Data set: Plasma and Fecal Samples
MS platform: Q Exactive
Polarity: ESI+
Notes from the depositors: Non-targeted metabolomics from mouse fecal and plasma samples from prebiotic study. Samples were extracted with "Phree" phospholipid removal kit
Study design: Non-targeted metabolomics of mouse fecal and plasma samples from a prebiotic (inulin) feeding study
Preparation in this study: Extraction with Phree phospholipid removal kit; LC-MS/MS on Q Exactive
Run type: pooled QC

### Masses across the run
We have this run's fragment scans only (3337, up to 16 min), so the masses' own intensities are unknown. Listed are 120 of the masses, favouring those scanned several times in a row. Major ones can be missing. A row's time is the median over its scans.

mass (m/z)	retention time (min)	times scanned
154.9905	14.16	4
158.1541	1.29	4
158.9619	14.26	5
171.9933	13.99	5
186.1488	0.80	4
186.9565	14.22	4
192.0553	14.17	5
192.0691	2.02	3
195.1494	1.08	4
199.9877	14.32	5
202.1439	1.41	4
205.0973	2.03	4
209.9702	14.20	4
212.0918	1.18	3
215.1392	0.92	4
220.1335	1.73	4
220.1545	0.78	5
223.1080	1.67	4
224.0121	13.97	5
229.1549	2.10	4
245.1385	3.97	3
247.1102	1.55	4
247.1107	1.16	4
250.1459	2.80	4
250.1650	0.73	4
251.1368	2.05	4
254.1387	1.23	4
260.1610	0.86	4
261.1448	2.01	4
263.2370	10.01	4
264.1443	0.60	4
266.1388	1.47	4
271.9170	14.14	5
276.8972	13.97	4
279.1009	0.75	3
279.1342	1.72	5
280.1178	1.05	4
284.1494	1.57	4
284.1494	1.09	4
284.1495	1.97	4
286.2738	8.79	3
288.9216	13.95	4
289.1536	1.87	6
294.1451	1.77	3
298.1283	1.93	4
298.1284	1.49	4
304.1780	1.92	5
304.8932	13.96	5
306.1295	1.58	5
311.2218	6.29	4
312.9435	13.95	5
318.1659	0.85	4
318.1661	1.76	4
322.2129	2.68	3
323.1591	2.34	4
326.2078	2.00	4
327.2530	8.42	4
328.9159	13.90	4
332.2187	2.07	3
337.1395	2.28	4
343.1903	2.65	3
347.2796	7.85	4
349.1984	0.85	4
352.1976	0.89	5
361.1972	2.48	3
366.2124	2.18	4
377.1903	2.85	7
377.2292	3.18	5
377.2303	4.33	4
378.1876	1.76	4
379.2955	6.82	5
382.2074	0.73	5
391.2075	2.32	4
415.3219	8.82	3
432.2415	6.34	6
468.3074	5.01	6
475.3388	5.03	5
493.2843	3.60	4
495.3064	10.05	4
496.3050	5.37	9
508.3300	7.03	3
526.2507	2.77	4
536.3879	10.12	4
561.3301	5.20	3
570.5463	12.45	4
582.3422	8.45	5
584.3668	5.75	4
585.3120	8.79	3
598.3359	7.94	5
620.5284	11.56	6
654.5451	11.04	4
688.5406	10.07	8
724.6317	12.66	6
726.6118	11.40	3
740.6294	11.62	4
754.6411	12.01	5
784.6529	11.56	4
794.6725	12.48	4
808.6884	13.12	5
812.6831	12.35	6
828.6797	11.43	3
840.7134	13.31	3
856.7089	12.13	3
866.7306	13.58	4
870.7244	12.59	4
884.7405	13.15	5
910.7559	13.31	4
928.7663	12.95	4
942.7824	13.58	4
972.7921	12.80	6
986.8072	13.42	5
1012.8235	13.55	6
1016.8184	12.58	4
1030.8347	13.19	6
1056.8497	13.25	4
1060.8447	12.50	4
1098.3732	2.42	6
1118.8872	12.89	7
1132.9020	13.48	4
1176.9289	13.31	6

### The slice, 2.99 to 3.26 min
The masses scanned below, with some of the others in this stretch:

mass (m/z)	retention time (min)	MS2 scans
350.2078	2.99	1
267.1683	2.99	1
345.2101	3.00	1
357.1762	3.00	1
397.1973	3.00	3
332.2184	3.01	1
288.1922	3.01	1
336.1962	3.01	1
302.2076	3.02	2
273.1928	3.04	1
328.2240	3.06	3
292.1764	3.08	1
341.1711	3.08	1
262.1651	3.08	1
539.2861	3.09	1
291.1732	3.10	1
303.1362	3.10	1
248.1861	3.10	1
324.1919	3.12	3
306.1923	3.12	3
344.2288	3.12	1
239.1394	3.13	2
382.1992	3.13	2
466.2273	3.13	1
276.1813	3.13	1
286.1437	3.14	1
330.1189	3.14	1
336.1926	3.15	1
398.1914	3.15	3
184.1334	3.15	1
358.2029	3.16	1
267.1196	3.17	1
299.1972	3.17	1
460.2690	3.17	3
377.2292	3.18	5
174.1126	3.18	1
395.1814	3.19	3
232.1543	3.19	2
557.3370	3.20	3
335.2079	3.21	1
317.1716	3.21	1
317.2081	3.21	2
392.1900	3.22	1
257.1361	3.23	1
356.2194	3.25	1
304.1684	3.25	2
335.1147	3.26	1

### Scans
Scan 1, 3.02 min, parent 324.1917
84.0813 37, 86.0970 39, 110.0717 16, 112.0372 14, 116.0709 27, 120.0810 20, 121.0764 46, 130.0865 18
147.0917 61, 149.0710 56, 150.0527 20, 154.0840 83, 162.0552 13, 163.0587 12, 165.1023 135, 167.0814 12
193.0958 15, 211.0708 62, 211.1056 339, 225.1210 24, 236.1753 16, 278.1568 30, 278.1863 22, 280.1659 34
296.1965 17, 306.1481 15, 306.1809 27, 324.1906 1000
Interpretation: Ion C16H26N3O4+, likely [M+H]+ of C16H25N3O4; structure open. Estimated probability 0.76. Likely class: Carboxylic acids and derivatives.
Annotated peaks:
m/z 84.0813 C5H10N+
m/z 86.0970 C5H12N+
m/z 110.0717 C5H8N3+
m/z 116.0709 C5H10NO2+
m/z 120.0810 C8H10N+
m/z 121.0764 C7H9N2+
m/z 130.0865 C6H12NO2+ (loss of C10H14N2O2)
m/z 147.0917 C9H11N2+ (loss of C7H15NO4)
m/z 149.0710 C8H9N2O+ (loss of C8H17NO3)
m/z 165.1023 C9H13N2O+ (loss of C7H13NO3)
m/z 211.0708 C9H11N2O4+ (loss of C7H15N)
m/z 236.1753 C13H22N3O+ (loss of C3H4O3)
m/z 278.1863 C15H24N3O2+ (loss of CH2O2)
m/z 280.1659 C14H22N3O3+ (loss of C2H4O)
m/z 296.1965 C15H26N3O3+ (loss of CO)
m/z 306.1809 C16H24N3O3+ (loss of H2O)
m/z 324.1906 precursor

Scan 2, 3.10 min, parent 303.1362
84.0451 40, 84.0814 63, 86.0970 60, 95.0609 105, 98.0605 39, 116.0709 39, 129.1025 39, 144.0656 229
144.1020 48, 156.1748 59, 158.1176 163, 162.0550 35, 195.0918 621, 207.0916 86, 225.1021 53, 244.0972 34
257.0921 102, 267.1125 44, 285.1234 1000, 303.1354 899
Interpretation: By mass alone: 158.1176 C8H16NO2+, 156.1748 C10H22N+, 144.0656 C6H10NO3+, 95.0609 C5H7N2+, 86.0970 C5H12N+, 84.0814 C5H10N+.

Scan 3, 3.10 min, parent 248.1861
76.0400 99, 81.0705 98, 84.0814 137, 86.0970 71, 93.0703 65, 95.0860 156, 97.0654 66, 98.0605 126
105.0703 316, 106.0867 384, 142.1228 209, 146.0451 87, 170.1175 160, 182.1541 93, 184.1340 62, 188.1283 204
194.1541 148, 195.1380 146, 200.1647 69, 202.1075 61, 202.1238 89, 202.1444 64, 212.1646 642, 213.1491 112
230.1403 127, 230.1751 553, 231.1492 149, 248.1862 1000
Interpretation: Ion C12H26NO4+, likely [M+H]+ of C12H25NO4; structure open. Estimated probability 0.77.
Annotated peaks:
m/z 76.0400 C2H6NO2+ (loss of C10H20O2)
m/z 81.0705 C6H9+
m/z 84.0814 C5H10N+ (loss of C7H16O4)
m/z 86.0970 C5H12N+ (loss of C7H14O4)
m/z 93.0703 C7H9+
m/z 95.0860 C7H11+
m/z 97.0654 C6H9O+
m/z 98.0605 C5H8NO+
m/z 105.0703 C8H9+
m/z 106.0867 C4H12NO2+ (loss of C8H14O2)
m/z 142.1228 C8H16NO+ (loss of C4H10O3)
m/z 170.1175 C9H16NO2+
m/z 182.1541 C11H20NO+
m/z 184.1340 C10H18NO2+
m/z 188.1283 C9H18NO3+ (loss of C3H8O)
m/z 194.1541 C12H20NO+ (loss of 3 H2O)
m/z 195.1380 C12H19O2+ (loss of 2 H2O + NH3)
m/z 200.1647 C11H22NO2+ (loss of CH4O2)
m/z 202.1444 C10H20NO3+ (loss of C2H6O)
m/z 212.1646 C12H22NO2+ (loss of 2 H2O)
m/z 213.1491 C12H21O3+ (loss of H2O + NH3)
m/z 230.1751 C12H24NO3+ (loss of H2O)
m/z 248.1862 precursor

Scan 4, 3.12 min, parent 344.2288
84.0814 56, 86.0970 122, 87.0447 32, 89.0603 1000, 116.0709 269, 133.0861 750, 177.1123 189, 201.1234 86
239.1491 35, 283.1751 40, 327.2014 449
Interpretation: The ion is C14H34NO8+. Estimated probability 1.00. Likely class: Organooxygen compounds.
Annotated peaks:
m/z 89.0603 C4H9O2+
m/z 133.0861 C6H13O3+
m/z 177.1123 C8H17O4+
m/z 283.1751 C12H27O7+ (loss of C2H7NO)
m/z 327.2014 C14H31O8+ (loss of NH3)

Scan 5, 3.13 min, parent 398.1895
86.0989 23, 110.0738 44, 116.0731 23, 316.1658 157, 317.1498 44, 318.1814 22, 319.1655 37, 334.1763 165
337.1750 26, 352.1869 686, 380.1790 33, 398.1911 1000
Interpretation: Best ion formula, uncertain: C18H28N3O7+. Estimated probability 0.64.
Annotated peaks:
m/z 316.1658 C17H22N3O3+
m/z 317.1498 C17H21N2O4+
m/z 319.1655 C17H23N2O4+ (loss of CH5NO3)
m/z 334.1763 C17H24N3O4+ (loss of CH2O2 + H2O)
m/z 352.1869 C17H26N3O5+ (loss of CH2O2)
m/z 398.1911 precursor

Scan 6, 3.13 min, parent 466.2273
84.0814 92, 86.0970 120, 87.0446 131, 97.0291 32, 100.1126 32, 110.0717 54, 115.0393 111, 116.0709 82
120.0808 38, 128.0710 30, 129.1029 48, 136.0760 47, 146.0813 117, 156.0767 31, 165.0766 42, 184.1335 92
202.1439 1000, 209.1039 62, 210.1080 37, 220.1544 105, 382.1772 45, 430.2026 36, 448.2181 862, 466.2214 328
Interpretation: Precursor loses H2O to 448.2181. By mass alone: 146.0813 C6H12NO3+, 116.0709 C5H10NO2+, 115.0393 C5H7O3+, 87.0446 C4H7O2+, 86.0970 C5H12N+, 84.0814 C5H10N+.

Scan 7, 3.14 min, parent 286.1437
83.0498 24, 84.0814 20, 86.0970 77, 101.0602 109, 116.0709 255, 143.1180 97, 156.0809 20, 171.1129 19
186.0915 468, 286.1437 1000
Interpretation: The ion is C17H20NO3+. Estimated probability 0.99.
Annotated peaks:
m/z 83.0498 C5H7O+
m/z 84.0814 C5H10N+
m/z 86.0970 C5H12N+
m/z 101.0602 C5H9O2+ (loss of C12H11NO)
m/z 116.0709 C5H10NO2+ (loss of C12H10O)
m/z 156.0809 C11H10N+ (loss of C6H10O3)
m/z 186.0915 C12H12NO+ (loss of C5H8O2)
m/z 286.1437 precursor

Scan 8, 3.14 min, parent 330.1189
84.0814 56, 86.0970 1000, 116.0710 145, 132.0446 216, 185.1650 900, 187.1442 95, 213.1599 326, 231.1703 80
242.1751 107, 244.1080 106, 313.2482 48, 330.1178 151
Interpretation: Best ion formula, uncertain: C15H16N5O4+. A better scan would help confirm this.

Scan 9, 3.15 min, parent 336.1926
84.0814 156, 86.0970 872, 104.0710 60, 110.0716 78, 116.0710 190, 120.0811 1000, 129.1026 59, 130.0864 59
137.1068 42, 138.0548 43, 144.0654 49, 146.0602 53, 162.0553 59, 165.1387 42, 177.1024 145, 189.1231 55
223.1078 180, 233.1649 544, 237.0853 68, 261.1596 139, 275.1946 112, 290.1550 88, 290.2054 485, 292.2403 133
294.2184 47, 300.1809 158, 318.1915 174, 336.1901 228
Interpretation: Best ion formula, uncertain: C17H26N3O4+. Estimated probability 0.56.
Annotated peaks:
m/z 84.0814 C5H10N+
m/z 86.0970 C5H12N+
m/z 104.0710 C4H10NO2+
m/z 110.0716 C5H8N3+
m/z 116.0710 C5H10NO2+
m/z 120.0811 C8H10N+
m/z 129.1026 C6H13N2O+
m/z 130.0864 C6H12NO2+
m/z 137.1068 C8H13N2+ (loss of C9H13NO4)
m/z 138.0548 C7H8NO2+ (loss of C10H18N2O2)
m/z 144.0654 C6H10NO3+ (loss of C11H16N2O)
m/z 146.0602 C9H8NO+ (loss of C8H18N2O3)
m/z 162.0553 C9H8NO2+ (loss of C8H18N2O2)
m/z 165.1387 C10H17N2+ (loss of C7H9NO4)
m/z 177.1024 C10H13N2O+ (loss of C7H13NO3)
m/z 189.1231 C8H17N2O3+ (loss of C9H9NO)
m/z 223.1078 C11H15N2O3+ (loss of C6H11NO)
m/z 233.1649 C14H21N2O+ (loss of C3H5NO3)
m/z 261.1596 C15H21N2O2+ (loss of C2H5NO2)
m/z 336.1901 precursor
Ranked candidates for C17H25N3O4 [M+H]+:
Leu-Phe-Gly, CC(C)CC(N)C(=O)NC(Cc1ccccc1)C(=O)NCC(=O)O 22%
Leu-Gly-Phe, CC(C)CC(N)C(=O)NCC(=O)NC(Cc1ccccc1)C(=O)O 7%
Ile-Phe-Gly, CCC(C)C(N)C(=O)NC(Cc1ccccc1)C(=O)NCC(=O)O 5%
Phe-Leu-Gly, CC(C)CC(NC(=O)C(N)Cc1ccccc1)C(=O)NCC(=O)O 5%
Phe-Ile-Gly, CCC(C)C(NC(=O)C(N)Cc1ccccc1)C(=O)NCC(=O)O 5%
none of these 56%

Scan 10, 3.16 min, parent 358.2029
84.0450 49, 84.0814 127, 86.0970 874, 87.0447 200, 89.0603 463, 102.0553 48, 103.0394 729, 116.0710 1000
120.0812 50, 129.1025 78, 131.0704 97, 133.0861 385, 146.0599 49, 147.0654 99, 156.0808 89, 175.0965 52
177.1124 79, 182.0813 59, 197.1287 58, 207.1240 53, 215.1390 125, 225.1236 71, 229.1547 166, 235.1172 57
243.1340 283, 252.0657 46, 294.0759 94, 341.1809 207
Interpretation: Best ion formula, uncertain: C18H32NO4S+. This spectrum alone may not be enough to confirm it. Estimated probability 0.63.
Annotated peaks:
m/z 87.0447 C4H7O2+
m/z 103.0394 C4H7O3+
m/z 131.0704 C6H11O3+
m/z 147.0654 C6H11O4+
m/z 156.0808 C11H10N+
m/z 175.0965 C8H15O4+ (loss of C10H17NS)
m/z 182.0813 C9H12NO3+ (loss of C9H20OS)

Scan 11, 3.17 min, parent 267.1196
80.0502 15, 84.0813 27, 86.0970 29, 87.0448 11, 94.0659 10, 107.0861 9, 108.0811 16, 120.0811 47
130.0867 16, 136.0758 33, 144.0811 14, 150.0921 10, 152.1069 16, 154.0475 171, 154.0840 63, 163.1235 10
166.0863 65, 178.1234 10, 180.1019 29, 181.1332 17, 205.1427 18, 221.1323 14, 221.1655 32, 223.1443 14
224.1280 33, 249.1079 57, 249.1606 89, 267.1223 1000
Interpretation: By mass alone: 130.0867 C6H12NO2+, 107.0861 C8H11+, 87.0448 C4H7O2+.

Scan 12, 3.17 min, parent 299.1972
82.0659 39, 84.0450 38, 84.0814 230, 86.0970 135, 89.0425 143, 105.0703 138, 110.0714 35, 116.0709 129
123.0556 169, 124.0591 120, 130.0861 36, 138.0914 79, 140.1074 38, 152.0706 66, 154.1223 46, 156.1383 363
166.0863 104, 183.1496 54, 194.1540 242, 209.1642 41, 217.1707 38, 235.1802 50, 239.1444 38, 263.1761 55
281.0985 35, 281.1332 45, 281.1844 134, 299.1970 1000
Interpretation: Best ion formula, uncertain: C15H27N2O4+. This ion alone may not settle the call. Estimated probability 0.70.
Annotated peaks:
m/z 82.0659 C5H8N+
m/z 84.0450 C4H6NO+
m/z 84.0814 C5H10N+
m/z 86.0970 C5H12N+
m/z 105.0703 C8H9+ (loss of C7H18N2O4)
m/z 116.0709 C5H10NO2+ (loss of C10H17NO2)
m/z 123.0556 C6H7N2O+ (loss of C9H20O3)
m/z 130.0861 C6H12NO2+ (loss of C9H15NO2)
m/z 138.0914 C8H12NO+ (loss of C7H15NO3)
m/z 140.1074 C8H14NO+ (loss of C7H13NO3)
m/z 152.0706 C8H10NO2+ (loss of C7H17NO2)
m/z 154.1223 C9H16NO+ (loss of C6H11NO3)
m/z 156.1383 C9H18NO+ (loss of C6H9NO3)
m/z 166.0863 C9H12NO2+ (loss of C6H15NO2)
m/z 183.1496 C10H19N2O+ (loss of C5H8O3)
m/z 194.1540 C12H20NO+ (loss of C3H7NO3)
m/z 209.1642 C12H21N2O+ (loss of C3H6O3)
m/z 217.1707 C14H21N2+
m/z 235.1802 C14H23N2O+ (loss of CH2O2 + H2O)
m/z 263.1761 C15H23N2O2+ (loss of 2 H2O)
m/z 299.1970 precursor

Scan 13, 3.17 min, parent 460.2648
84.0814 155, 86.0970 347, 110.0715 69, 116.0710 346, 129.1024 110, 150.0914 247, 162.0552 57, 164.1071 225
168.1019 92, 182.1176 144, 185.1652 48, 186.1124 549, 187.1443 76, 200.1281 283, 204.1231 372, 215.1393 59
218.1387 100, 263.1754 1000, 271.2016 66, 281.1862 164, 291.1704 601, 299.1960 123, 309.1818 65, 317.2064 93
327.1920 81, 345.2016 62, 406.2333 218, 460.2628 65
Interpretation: Tentative formulas, best first: C21H38N3O8+, score 0.28. Precursor loses 3 H2O to 406.2333. By mass alone: 164.1071 C10H14NO+, 150.0914 C9H12NO+, 129.1024 C6H13N2O+, 116.0710 C5H10NO2+, 110.0715 C5H8N3+, 86.0970 C5H12N+, 84.0814 C5H10N+.

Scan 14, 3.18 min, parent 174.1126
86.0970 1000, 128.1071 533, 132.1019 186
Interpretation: [M+H]+ of C8H15NO3; a weak lead is N-acetyl-l-leucine, CC(=O)NC(CC(C)C)C(=O)O or something close to it. Estimated probability 0.63. Likely class: Carboxylic acids and derivatives.
Annotated peaks:
m/z 86.0970 C5H12N+ (loss of C3H4O3)
m/z 128.1071 C7H14NO+ (loss of CH2O2)
m/z 132.1019 C6H14NO2+ (loss of C2H2O)

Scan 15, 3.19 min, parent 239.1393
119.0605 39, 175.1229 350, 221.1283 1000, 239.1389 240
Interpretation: Ion C12H19N2O3+, likely [M+H]+ of C12H18N2O3; structure open. Estimated probability 0.83.
Annotated peaks:
m/z 175.1229 C11H15N2+ (loss of CH2O2 + H2O)
m/z 221.1283 C12H17N2O2+ (loss of H2O)
m/z 239.1389 precursor

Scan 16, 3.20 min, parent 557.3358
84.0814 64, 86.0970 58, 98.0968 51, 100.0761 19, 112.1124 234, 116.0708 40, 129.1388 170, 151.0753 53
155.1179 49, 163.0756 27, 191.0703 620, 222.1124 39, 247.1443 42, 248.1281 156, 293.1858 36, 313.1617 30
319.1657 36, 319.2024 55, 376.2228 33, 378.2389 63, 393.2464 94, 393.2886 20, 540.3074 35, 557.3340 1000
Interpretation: Best ion formula, uncertain: C30H45N4O6+. Estimated probability 0.56.
Annotated peaks:
m/z 84.0814 C5H10N+
m/z 86.0970 C5H12N+
m/z 98.0968 C6H12N+
m/z 112.1124 C7H14N+
m/z 116.0708 C5H10NO2+
m/z 129.1388 C7H17N2+
m/z 151.0753 C9H11O2+
m/z 155.1179 C8H15N2O+
m/z 163.0756 C10H11O2+
m/z 191.0703 C11H11O3+
m/z 222.1124 C12H16NO3+
m/z 247.1443 C14H19N2O2+
m/z 248.1281 C14H18NO3+
m/z 293.1858 C16H25N2O3+
m/z 319.1657 C17H23N2O4+
m/z 319.2024 C18H27N2O3+
m/z 376.2228 C20H30N3O4+ (loss of C10H15NO2)
m/z 378.2389 C20H32N3O4+ (loss of C10H13NO2)
m/z 393.2464 C29H31N+•
m/z 540.3074 C30H42N3O6+ (loss of NH3)
m/z 557.3340 precursor

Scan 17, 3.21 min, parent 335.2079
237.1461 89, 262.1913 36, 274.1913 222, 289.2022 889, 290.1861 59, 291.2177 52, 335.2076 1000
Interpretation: Tentative formulas, best first: C17H27N4O3+, score 0.87; C16H31O7+, score 0.13. If right, neutral C17H26N4O3, [M+H]+. Under C17H27N4O3+: assigned product ions: 291.2177 C16H27N4O+, 290.1861 C16H24N3O2+, 289.2022 C16H25N4O+, 274.1913 C16H24N3O+, 262.1913 C15H24N3O+. Precursor loses CH2O2 to 289.2022.

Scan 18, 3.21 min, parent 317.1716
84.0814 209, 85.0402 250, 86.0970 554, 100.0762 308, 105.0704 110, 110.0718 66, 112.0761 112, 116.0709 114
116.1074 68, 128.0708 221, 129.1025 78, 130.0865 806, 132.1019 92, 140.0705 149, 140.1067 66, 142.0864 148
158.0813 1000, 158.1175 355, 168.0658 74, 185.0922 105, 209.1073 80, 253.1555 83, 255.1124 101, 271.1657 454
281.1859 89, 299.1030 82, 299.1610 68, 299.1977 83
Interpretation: Best ion formula, uncertain: C14H25N2O6+. Estimated probability 0.67. Likely class: Carboxylic acids and derivatives.
Annotated peaks:
m/z 84.0814 C5H10N+
m/z 85.0402 C3H5N2O+
m/z 86.0970 C5H12N+
m/z 100.0762 C5H10NO+
m/z 105.0704 C8H9+
m/z 112.0761 C6H10NO+
m/z 116.0709 C5H10NO2+
m/z 116.1074 C6H14NO+
m/z 128.0708 C6H10NO2+ (loss of C8H15NO4)
m/z 129.1025 C6H13N2O+ (loss of C8H12O5)
m/z 130.0865 C6H12NO2+ (loss of C8H13NO4)
m/z 132.1019 C6H14NO2+ (loss of C8H11NO4)
m/z 140.0705 C7H10NO2+ (loss of C7H15NO4)
m/z 140.1067 C8H14NO+ (loss of C6H11NO5)
m/z 142.0864 C7H12NO2+ (loss of C7H13NO4)
m/z 158.0813 C7H12NO3+ (loss of C7H13NO3)
m/z 158.1175 C8H16NO2+ (loss of C6H9NO4)
m/z 168.0658 C8H10NO3+ (loss of C6H15NO3)
m/z 185.0922 C8H13N2O3+ (loss of C6H12O3)
m/z 253.1555 C13H21N2O3+ (loss of CH2O2 + H2O)
m/z 271.1657 C13H23N2O4+ (loss of CH2O2)
m/z 299.1610 C14H23N2O5+ (loss of H2O)

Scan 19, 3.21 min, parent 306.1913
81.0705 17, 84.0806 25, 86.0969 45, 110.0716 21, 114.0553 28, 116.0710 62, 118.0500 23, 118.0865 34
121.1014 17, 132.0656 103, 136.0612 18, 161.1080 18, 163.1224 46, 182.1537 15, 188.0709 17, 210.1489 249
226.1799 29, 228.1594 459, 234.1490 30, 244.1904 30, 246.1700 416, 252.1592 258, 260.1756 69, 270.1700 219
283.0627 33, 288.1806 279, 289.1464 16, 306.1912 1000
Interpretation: Ion C14H28NO6+, likely [M+H]+ of C14H27NO6; structure open. Estimated probability 0.95.
Annotated peaks:
m/z 84.0806 C5H10N+
m/z 86.0969 C5H12N+
m/z 114.0553 C5H8NO2+ (loss of C9H20O4)
m/z 116.0710 C5H10NO2+ (loss of C9H18O4)
m/z 118.0500 C4H8NO3+ (loss of C10H20O3)
m/z 118.0865 C5H12NO2+ (loss of C9H16O4)
m/z 132.0656 C5H10NO3+ (loss of C9H18O3)
m/z 210.1489 C12H20NO2+
m/z 226.1799 C13H24NO2+ (loss of CH4O4)
m/z 228.1594 C12H22NO3+ (loss of C2H6O3)
m/z 234.1490 C14H20NO2+
m/z 244.1904 C13H26NO3+ (loss of CH2O3)
m/z 246.1700 C12H24NO4+ (loss of C2H4O2)
m/z 252.1592 C14H22NO3+ (loss of 3 H2O)
m/z 270.1700 C14H24NO4+ (loss of 2 H2O)
m/z 288.1806 C14H26NO5+ (loss of H2O)
m/z 306.1912 precursor

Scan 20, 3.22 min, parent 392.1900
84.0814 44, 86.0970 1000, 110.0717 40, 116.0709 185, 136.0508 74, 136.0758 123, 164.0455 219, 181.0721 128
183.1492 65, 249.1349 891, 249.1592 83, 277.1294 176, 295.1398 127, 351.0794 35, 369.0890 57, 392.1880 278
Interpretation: By mass alone: 136.0758 C8H10NO+, 116.0709 C5H10NO2+, 86.0970 C5H12N+.

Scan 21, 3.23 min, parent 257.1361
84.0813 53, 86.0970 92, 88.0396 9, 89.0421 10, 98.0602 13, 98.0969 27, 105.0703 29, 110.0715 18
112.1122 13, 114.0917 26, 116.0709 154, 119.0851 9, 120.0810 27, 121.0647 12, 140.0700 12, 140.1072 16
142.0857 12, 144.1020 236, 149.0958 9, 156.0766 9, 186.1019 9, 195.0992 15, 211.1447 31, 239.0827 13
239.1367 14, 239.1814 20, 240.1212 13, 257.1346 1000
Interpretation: Tentative formulas, best first: C9H17N6O3+, score 0.11. By mass alone: 140.1072 C8H14NO+, 120.0810 C8H10N+, 114.0917 C6H12NO+, 112.1122 C7H14N+, 110.0715 C5H8N3+, 105.0703 C8H9+, 98.0969 C6H12N+, 98.0602 C5H8NO+, 86.0970 C5H12N+, 84.0813 C5H10N+.

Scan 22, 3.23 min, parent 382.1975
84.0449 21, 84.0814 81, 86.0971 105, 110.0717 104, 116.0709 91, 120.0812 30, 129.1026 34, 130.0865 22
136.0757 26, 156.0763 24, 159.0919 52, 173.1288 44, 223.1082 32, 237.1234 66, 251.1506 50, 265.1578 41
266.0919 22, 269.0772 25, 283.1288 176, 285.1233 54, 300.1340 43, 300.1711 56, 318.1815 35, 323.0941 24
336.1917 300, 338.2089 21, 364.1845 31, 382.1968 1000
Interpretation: Ion C18H28N3O6+, likely [M+H]+ of C18H27N3O6; structure open. A better scan would help confirm this. Estimated probability 0.72.
Annotated peaks:
m/z 84.0449 C4H6NO+
m/z 84.0814 C5H10N+
m/z 86.0971 C5H12N+
m/z 110.0717 C5H8N3+
m/z 116.0709 C5H10NO2+
m/z 120.0812 C8H10N+
m/z 129.1026 C6H13N2O+
m/z 130.0865 C6H12NO2+
m/z 136.0757 C8H10NO+
m/z 156.0763 C6H10N3O2+
m/z 159.0919 C10H11N2+
m/z 173.1288 C8H17N2O2+
m/z 223.1082 C11H15N2O3+ (loss of C7H13NO3)
m/z 237.1234 C12H17N2O3+ (loss of C6H11NO3)
m/z 265.1578 C17H19N3+•
m/z 266.0919 C15H12N3O2+
m/z 269.0772 C11H13N2O6+ (loss of C7H15N)
m/z 283.1288 C13H19N2O5+ (loss of C5H9NO)
m/z 285.1233 C16H17N2O3+
m/z 300.1340 C16H18N3O3+
m/z 300.1711 C17H22N3O2+
m/z 318.1815 C17H24N3O3+ (loss of CH2O2 + H2O)
m/z 336.1917 C17H26N3O4+ (loss of CH2O2)
m/z 338.2089 C17H28N3O4+ (loss of CO2)
m/z 382.1968 precursor
Ranked candidates for C18H27N3O6 [M+H]+:
Ser-Ile-Tyr, CCC(C)C(NC(=O)C(N)CO)C(=O)NC(Cc1ccc(O)cc1)C(=O)O 10%
Ser-Leu-Tyr, CC(C)CC(NC(=O)C(N)CO)C(=O)NC(Cc1ccc(O)cc1)C(=O)O 9%
Ile-Ser-Tyr, CCC(C)C(N)C(=O)NC(CO)C(=O)NC(Cc1ccc(O)cc1)C(=O)O 9%
Leu-Ser-Tyr, CC(C)CC(N)C(=O)NC(CO)C(=O)NC(Cc1ccc(O)cc1)C(=O)O 4%
Thr-Val-Tyr, CC(C)C(NC(=O)C(N)C(C)O)C(=O)NC(Cc1ccc(O)cc1)C(=O)O 3%
none of these 65%

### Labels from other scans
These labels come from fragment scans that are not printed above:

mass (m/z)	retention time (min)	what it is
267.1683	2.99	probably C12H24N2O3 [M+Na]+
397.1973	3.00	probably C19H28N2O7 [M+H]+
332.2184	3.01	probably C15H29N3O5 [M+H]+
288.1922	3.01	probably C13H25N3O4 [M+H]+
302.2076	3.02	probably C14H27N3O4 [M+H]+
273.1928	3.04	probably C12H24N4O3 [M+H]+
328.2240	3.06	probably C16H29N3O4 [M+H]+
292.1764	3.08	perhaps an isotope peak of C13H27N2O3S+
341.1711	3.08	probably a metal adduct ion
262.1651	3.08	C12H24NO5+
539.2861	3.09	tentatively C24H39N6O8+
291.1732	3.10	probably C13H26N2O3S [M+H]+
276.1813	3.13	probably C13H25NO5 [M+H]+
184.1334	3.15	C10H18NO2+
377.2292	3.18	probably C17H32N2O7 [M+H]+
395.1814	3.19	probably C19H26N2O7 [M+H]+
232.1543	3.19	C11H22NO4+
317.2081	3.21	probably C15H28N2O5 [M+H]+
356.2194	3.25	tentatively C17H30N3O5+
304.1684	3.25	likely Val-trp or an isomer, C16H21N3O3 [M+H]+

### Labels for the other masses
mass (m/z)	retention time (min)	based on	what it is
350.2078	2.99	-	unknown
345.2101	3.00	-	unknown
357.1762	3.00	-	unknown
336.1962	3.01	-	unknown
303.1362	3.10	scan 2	unknown
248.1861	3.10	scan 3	probably C12H25NO4 [M+H]+
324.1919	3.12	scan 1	probably C16H25N3O4 [M+H]+
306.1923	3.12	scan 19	probably C14H27NO6 [M+H]+
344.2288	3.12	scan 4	C14H34NO8+
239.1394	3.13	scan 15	probably C12H18N2O3 [M+H]+
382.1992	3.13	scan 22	probably C18H27N3O6 [M+H]+
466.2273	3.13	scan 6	unknown
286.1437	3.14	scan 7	C17H20NO3+
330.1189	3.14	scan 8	tentatively C15H16N5O4+
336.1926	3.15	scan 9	tentatively C17H26N3O4+
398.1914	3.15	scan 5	tentatively C18H28N3O7+
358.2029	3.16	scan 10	tentatively C18H32NO4S+
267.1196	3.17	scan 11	unknown
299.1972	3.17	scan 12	tentatively C15H27N2O4+
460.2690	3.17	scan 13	unknown
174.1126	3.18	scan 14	tentatively N-acetyl-l-leucine or an isomer, C8H15NO3 [M+H]+
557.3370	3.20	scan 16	tentatively C30H45N4O6+
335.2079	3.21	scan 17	unknown
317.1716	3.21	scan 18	tentatively C14H25N2O6+
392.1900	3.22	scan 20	unknown
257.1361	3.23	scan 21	unknown
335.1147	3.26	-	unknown